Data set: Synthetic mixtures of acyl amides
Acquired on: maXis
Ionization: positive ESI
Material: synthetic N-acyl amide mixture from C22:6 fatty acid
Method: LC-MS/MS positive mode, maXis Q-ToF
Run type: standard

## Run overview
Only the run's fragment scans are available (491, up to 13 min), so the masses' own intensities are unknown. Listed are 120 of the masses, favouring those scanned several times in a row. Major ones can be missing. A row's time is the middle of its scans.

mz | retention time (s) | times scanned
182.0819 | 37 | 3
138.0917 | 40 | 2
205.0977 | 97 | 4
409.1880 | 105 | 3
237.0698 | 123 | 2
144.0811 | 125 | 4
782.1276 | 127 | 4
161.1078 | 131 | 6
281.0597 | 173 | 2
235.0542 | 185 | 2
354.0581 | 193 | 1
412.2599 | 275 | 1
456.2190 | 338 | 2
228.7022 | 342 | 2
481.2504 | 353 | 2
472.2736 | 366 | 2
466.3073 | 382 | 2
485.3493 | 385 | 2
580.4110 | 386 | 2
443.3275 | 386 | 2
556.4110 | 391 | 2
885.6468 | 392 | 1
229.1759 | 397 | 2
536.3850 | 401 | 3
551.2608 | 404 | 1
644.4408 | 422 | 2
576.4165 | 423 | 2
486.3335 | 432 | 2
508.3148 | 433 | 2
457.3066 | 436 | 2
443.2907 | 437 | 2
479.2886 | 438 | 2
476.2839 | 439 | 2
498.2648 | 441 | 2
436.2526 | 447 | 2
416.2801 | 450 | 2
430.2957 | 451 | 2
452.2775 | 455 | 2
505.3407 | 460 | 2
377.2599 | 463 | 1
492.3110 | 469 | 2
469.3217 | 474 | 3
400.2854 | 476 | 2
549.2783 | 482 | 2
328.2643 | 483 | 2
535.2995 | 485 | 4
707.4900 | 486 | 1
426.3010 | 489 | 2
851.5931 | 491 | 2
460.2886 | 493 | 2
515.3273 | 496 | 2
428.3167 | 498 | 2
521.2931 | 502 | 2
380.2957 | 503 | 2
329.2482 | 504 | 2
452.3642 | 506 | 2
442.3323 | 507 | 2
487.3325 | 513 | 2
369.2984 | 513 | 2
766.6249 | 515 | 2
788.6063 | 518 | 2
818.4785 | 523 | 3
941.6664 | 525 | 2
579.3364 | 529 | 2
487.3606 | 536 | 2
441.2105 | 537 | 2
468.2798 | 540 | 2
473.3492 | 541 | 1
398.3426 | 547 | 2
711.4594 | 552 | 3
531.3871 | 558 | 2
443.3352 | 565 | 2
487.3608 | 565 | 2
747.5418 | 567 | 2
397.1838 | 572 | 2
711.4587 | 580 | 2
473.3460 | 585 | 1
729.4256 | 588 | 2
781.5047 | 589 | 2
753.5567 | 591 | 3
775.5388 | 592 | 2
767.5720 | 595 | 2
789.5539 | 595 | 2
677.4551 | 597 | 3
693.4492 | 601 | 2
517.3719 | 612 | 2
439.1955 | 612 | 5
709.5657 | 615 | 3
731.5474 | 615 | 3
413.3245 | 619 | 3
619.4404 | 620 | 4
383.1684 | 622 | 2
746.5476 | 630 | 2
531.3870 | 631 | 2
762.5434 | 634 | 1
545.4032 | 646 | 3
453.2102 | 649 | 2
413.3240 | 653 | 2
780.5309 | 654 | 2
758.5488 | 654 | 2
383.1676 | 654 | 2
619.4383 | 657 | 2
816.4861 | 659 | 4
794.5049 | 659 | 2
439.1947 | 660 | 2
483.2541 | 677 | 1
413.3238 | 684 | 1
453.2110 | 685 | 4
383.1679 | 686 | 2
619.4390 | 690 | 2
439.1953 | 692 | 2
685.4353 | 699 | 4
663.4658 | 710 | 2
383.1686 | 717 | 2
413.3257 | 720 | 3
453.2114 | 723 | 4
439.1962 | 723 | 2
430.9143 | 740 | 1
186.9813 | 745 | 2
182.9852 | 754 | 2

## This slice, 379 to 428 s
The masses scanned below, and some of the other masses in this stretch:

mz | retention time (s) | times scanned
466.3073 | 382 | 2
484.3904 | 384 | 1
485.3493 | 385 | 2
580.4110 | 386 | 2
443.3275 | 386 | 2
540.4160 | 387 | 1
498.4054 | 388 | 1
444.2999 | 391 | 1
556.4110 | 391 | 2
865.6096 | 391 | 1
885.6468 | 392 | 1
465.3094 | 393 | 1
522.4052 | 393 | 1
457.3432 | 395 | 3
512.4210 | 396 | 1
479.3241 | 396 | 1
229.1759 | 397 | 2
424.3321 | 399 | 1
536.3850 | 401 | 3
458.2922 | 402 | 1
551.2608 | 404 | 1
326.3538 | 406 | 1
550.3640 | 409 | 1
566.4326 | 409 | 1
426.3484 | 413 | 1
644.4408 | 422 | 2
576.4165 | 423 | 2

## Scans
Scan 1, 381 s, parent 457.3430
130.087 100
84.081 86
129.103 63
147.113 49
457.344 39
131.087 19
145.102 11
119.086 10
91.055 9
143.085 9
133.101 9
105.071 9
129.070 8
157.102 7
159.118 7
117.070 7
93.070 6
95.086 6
Tentatively the lipid FA 22:6 amide of lysine (C28H44N2O3, [M+H]+).
Peaks:
  84.081 C5H10N+
  91.055 C7H7+
  93.070 C7H9+
  95.086 C7H11+
  105.071 C8H9+
  117.070 C9H9+
  119.086 C9H11+
  129.070 C10H9+
  129.103 C6H13N2O+
  130.087 C6H12NO2+
  131.087 C10H11+
  133.101 C10H13+
  143.085 C11H11+
  145.102 C11H13+
  147.113 C6H15N2O2+
  157.102 C12H13+
  159.118 C12H15+
  457.344 C28H45N2O3+ (precursor)

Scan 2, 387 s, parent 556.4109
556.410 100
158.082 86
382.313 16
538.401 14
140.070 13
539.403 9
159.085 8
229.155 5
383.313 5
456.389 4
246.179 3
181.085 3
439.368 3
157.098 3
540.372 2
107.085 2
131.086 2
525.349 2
Mass differences fit H2O to 538.401. Fragments with one fitting formula: 158.082 C7H12NO3+. No confident formula. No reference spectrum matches.

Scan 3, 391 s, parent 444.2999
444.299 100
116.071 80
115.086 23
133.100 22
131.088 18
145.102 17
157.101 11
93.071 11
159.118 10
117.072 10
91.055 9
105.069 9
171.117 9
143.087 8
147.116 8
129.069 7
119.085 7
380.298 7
Composition C27H39N3NaO+; not identified further. This ion alone may not settle the call.
Peaks:
  91.055 C7H7+
  93.071 C7H9+
  105.069 C8H9+
  115.086 C5H11N2O+
  119.085 C9H11+
  143.087 C11H11+
  145.102 C11H13+
  147.116 C11H15+
  157.101 C12H13+
  159.118 C12H15+
  171.117 C13H15+
  444.299 C27H39N3NaO+ (precursor)

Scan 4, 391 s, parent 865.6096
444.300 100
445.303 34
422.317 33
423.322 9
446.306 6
Best ion formula, uncertain: C54H78N6NaO2+. This ion alone may not settle the call.
Peaks:
  422.317 C27H40N3O+

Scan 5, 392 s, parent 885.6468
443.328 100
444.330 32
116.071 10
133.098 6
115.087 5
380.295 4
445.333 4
Tentatively the lipid FA 22:6 amide of ornithine (C27H42N2O3, [2M+H]+). This ion alone may not settle the call.
Peaks:
  115.087 C5H11N2O+
  116.071 C5H10NO2+
  133.098 C5H13N2O2+
  443.328 C27H43N2O3+

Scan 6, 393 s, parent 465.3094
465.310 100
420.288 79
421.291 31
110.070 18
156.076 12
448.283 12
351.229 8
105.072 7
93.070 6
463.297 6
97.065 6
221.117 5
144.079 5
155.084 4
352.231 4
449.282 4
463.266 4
Appears at about the same time as scan 5, and the two masses fit one molecule, C27H42N2O3, as [2M+H]+ there and [M+Na]+ here. Tentatively the lipid FA 22:6 amide of ornithine (C27H42N2O3, [M+Na]+). This ion alone may not settle the call.
Peaks:
  93.070 C7H9+
  97.065 C6H9O+
  144.079 C8H11NNa+
  221.117 C13H17O3+
  351.229 C22H32NaO2+
  420.288 C26H39NNaO2+ loss of CH3NO
  448.283 C27H39NNaO3+ loss of NH3
  465.310 C27H42N2NaO3+ (precursor)

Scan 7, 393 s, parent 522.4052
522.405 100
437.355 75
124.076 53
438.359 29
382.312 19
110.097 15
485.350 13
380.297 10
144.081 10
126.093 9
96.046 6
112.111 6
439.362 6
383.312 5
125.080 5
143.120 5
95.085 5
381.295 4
Fragments with one fitting formula: 144.081 C10H10N+, 124.076 C7H10NO+, 110.097 C7H12N+, 95.085 C7H11+. Candidate ion formulas, none certain: C33H52N3O2+ 0.14. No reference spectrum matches.

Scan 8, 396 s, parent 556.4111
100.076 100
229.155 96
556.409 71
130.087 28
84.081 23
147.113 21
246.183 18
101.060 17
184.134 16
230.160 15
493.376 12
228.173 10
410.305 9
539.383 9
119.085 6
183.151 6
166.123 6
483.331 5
Best ion formula, uncertain: C33H54N3O4+.
Peaks:
  84.081 C5H10N+
  100.076 C5H10NO+
  101.060 C5H9O2+
  119.085 C9H11+
  130.087 C6H12NO2+
  147.113 C6H15N2O2+
  166.123 C10H16NO+
  184.134 C10H18NO2+
  229.155 C11H21N2O3+
  410.305 C27H40NO2+
  539.383 C33H51N2O4+ loss of NH3
  556.409 C33H54N3O4+ (precursor)

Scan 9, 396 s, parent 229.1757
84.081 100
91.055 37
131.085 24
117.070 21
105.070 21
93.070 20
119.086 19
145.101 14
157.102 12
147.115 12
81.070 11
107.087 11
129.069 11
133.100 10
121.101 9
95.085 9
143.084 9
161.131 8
No confident formula. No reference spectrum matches.

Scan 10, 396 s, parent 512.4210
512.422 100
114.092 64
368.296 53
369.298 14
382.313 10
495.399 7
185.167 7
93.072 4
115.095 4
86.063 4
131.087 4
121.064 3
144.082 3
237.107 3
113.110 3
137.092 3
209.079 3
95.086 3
Best ion formula, uncertain: C32H54N3O2+.
Peaks:
  95.086 C7H11+
  114.092 C6H12NO+
  131.087 C10H11+
  144.082 C10H10N+
  368.296 C25H38NO+
  512.422 C32H54N3O2+ (precursor)

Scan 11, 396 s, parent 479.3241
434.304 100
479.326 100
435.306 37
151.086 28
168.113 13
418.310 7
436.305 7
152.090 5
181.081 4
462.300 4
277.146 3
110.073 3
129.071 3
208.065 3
This mass peaks at the same time as that of scan 1, and the two masses fit one molecule, C28H44N2O3, as [M+H]+ there and [M+Na]+ here. So this ion is probably C28H44N2NaO3+.
Peaks:
  151.086 C8H11N2O+
  418.310 C27H41NNaO+ loss of CH3NO2
  434.304 C27H41NNaO2+ loss of CH3NO
  479.326 C28H44N2NaO3+ (precursor)

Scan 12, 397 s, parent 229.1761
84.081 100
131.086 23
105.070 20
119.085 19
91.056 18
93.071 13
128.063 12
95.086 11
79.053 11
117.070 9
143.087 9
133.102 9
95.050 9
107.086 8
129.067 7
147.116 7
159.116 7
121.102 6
No confident formula. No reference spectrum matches.

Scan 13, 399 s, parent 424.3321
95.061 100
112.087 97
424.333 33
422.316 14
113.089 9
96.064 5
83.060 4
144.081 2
Likely formula C27H41N3O ([M+H]+, ion C27H42N3O+).
Peaks:
  83.060 C4H7N2+
  95.061 C5H7N2+
  112.087 C5H10N3+
  424.333 C27H42N3O+ (precursor)

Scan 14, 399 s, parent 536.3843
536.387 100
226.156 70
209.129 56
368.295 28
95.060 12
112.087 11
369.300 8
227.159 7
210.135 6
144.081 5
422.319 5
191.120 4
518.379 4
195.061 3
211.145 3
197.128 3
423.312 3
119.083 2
Fragments with one fitting formula: 144.081 C10H10N+, 112.087 C5H10N3+, 95.060 C5H7N2+. No confident formula. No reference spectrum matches.

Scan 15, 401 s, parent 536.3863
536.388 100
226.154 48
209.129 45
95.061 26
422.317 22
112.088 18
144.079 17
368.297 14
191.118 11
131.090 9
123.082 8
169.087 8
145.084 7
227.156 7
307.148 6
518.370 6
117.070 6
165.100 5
Fragments with one fitting formula: 169.087 C9H13O3+, 117.070 C9H9+, 95.061 C5H7N2+. No confident formula. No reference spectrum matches.

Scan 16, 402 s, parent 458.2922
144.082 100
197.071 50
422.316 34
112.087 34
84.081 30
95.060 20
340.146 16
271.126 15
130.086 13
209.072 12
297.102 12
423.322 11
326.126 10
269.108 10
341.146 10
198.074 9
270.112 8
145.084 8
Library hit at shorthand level: FA 22:6 amide of glutamic acid | C27H39NO5 | [M+H]+.
Peaks:
  84.081 C5H10N+
  130.086 C6H12NO2+
  144.082 C10H10N+
  270.112 C16H16NO3+

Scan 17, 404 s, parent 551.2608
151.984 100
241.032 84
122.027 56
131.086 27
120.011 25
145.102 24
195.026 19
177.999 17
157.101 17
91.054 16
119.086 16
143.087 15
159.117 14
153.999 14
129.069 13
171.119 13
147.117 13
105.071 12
Fragments with one fitting formula: 159.117 C12H15+, 157.101 C12H13+, 147.117 C11H15+, 145.102 C11H13+, 131.086 C10H11+, 129.069 C10H9+, 119.086 C9H11+, 105.071 C8H9+, 91.054 C7H7+. No confident formula. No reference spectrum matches.

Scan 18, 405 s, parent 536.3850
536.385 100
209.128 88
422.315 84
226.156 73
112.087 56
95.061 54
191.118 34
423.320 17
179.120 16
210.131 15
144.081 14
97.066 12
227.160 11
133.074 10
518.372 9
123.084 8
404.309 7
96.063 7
Fragments with one fitting formula: 144.081 C10H10N+, 112.087 C5H10N3+, 97.066 C6H9O+, 95.061 C5H7N2+. No confident formula. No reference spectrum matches.

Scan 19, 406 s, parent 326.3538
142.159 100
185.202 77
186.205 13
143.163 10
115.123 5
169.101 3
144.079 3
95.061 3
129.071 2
Likely formula C20H43N3 ([M+H]+, ion C20H44N3+).
Peaks:
  115.123 C6H15N2+
  142.159 C9H20N+
  185.202 C11H25N2+

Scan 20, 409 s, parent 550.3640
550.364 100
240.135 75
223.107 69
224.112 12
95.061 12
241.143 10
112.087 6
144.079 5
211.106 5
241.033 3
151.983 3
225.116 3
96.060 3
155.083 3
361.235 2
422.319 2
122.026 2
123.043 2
Fragments with one fitting formula: 112.087 C5H10N3+, 95.061 C5H7N2+. No confident formula. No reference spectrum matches.

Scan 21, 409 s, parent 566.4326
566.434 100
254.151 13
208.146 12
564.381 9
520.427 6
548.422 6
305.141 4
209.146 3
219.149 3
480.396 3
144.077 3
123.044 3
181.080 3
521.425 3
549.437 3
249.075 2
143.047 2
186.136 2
Mass differences fit H2O to 548.422, CH2O2 to 520.427. No confident formula. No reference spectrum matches.

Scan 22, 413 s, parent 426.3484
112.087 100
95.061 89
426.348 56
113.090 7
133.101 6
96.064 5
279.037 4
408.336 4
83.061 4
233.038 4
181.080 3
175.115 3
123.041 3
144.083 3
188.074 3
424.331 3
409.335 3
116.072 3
Likely formula C27H43N3O ([M+H]+, ion C27H44N3O+). Likely class: Fatty Acyls.
Peaks:
  95.061 C5H7N2+
  112.087 C5H10N3+
  133.101 C10H13+
  426.348 C27H44N3O+ (precursor)

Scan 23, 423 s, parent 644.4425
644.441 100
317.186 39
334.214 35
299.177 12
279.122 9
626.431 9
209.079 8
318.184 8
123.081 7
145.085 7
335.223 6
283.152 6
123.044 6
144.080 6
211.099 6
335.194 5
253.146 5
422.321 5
Mass differences fit H2O to 626.431. Fragments with one fitting formula: 144.080 C10H10N+, 123.081 C8H11O+. No confident formula. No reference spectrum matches.

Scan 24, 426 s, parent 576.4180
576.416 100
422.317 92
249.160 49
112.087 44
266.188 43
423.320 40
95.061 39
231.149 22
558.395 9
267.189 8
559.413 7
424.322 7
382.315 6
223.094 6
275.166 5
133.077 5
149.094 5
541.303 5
Fragments with one fitting formula: 133.077 C8H9N2+, 112.087 C5H10N3+, 95.061 C5H7N2+. No confident formula. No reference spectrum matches.

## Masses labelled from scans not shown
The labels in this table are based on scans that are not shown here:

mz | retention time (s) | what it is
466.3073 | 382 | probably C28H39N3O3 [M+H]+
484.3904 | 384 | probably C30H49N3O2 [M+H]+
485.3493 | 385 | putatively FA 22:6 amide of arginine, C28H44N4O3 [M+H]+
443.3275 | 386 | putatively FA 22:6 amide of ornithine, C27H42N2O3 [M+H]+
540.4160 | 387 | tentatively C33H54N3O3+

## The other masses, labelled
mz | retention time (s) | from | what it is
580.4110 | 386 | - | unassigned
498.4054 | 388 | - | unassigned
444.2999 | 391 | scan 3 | probably C27H39N3NaO+
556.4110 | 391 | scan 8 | tentatively C33H54N3O4+
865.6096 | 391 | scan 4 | tentatively C54H78N6NaO2+
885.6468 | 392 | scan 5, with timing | probably [2M+H]+ of the molecule that gives 465.3094 (tentatively FA 22:6 amide of ornithine)
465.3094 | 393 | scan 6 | tentatively FA 22:6 amide of ornithine, C27H42N2O3 [M+Na]+
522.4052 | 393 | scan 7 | unassigned
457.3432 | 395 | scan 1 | tentatively FA 22:6 amide of lysine, C28H44N2O3 [M+H]+
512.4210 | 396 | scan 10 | tentatively C32H54N3O2+
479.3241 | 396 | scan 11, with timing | probably [M+Na]+ of the molecule that gives 457.3432 (tentatively FA 22:6 amide of lysine)
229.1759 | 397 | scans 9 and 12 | unassigned
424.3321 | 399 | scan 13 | probably C27H41N3O [M+H]+
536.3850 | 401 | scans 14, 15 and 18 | unassigned
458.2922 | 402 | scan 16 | putatively FA 22:6 amide of glutamic acid, C27H39NO5 [M+H]+
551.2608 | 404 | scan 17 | unassigned
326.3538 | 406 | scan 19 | probably C20H43N3 [M+H]+
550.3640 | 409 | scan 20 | unassigned
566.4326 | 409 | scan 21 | unassigned
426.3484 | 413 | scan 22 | probably C27H43N3O [M+H]+
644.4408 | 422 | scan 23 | unassigned
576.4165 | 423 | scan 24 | unassigned

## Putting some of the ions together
- At 393 s, 2 masses probably come from one molecule, tentatively FA 22:6 amide of ornithine (C27H42N2O3): 465.3094 [M+Na]+ and 885.6468 [2M+H]+.
- At 395 s, 2 masses probably come from one molecule, tentatively FA 22:6 amide of lysine (C28H44N2O3): 457.3432 [M+H]+ and 479.3241 [M+Na]+.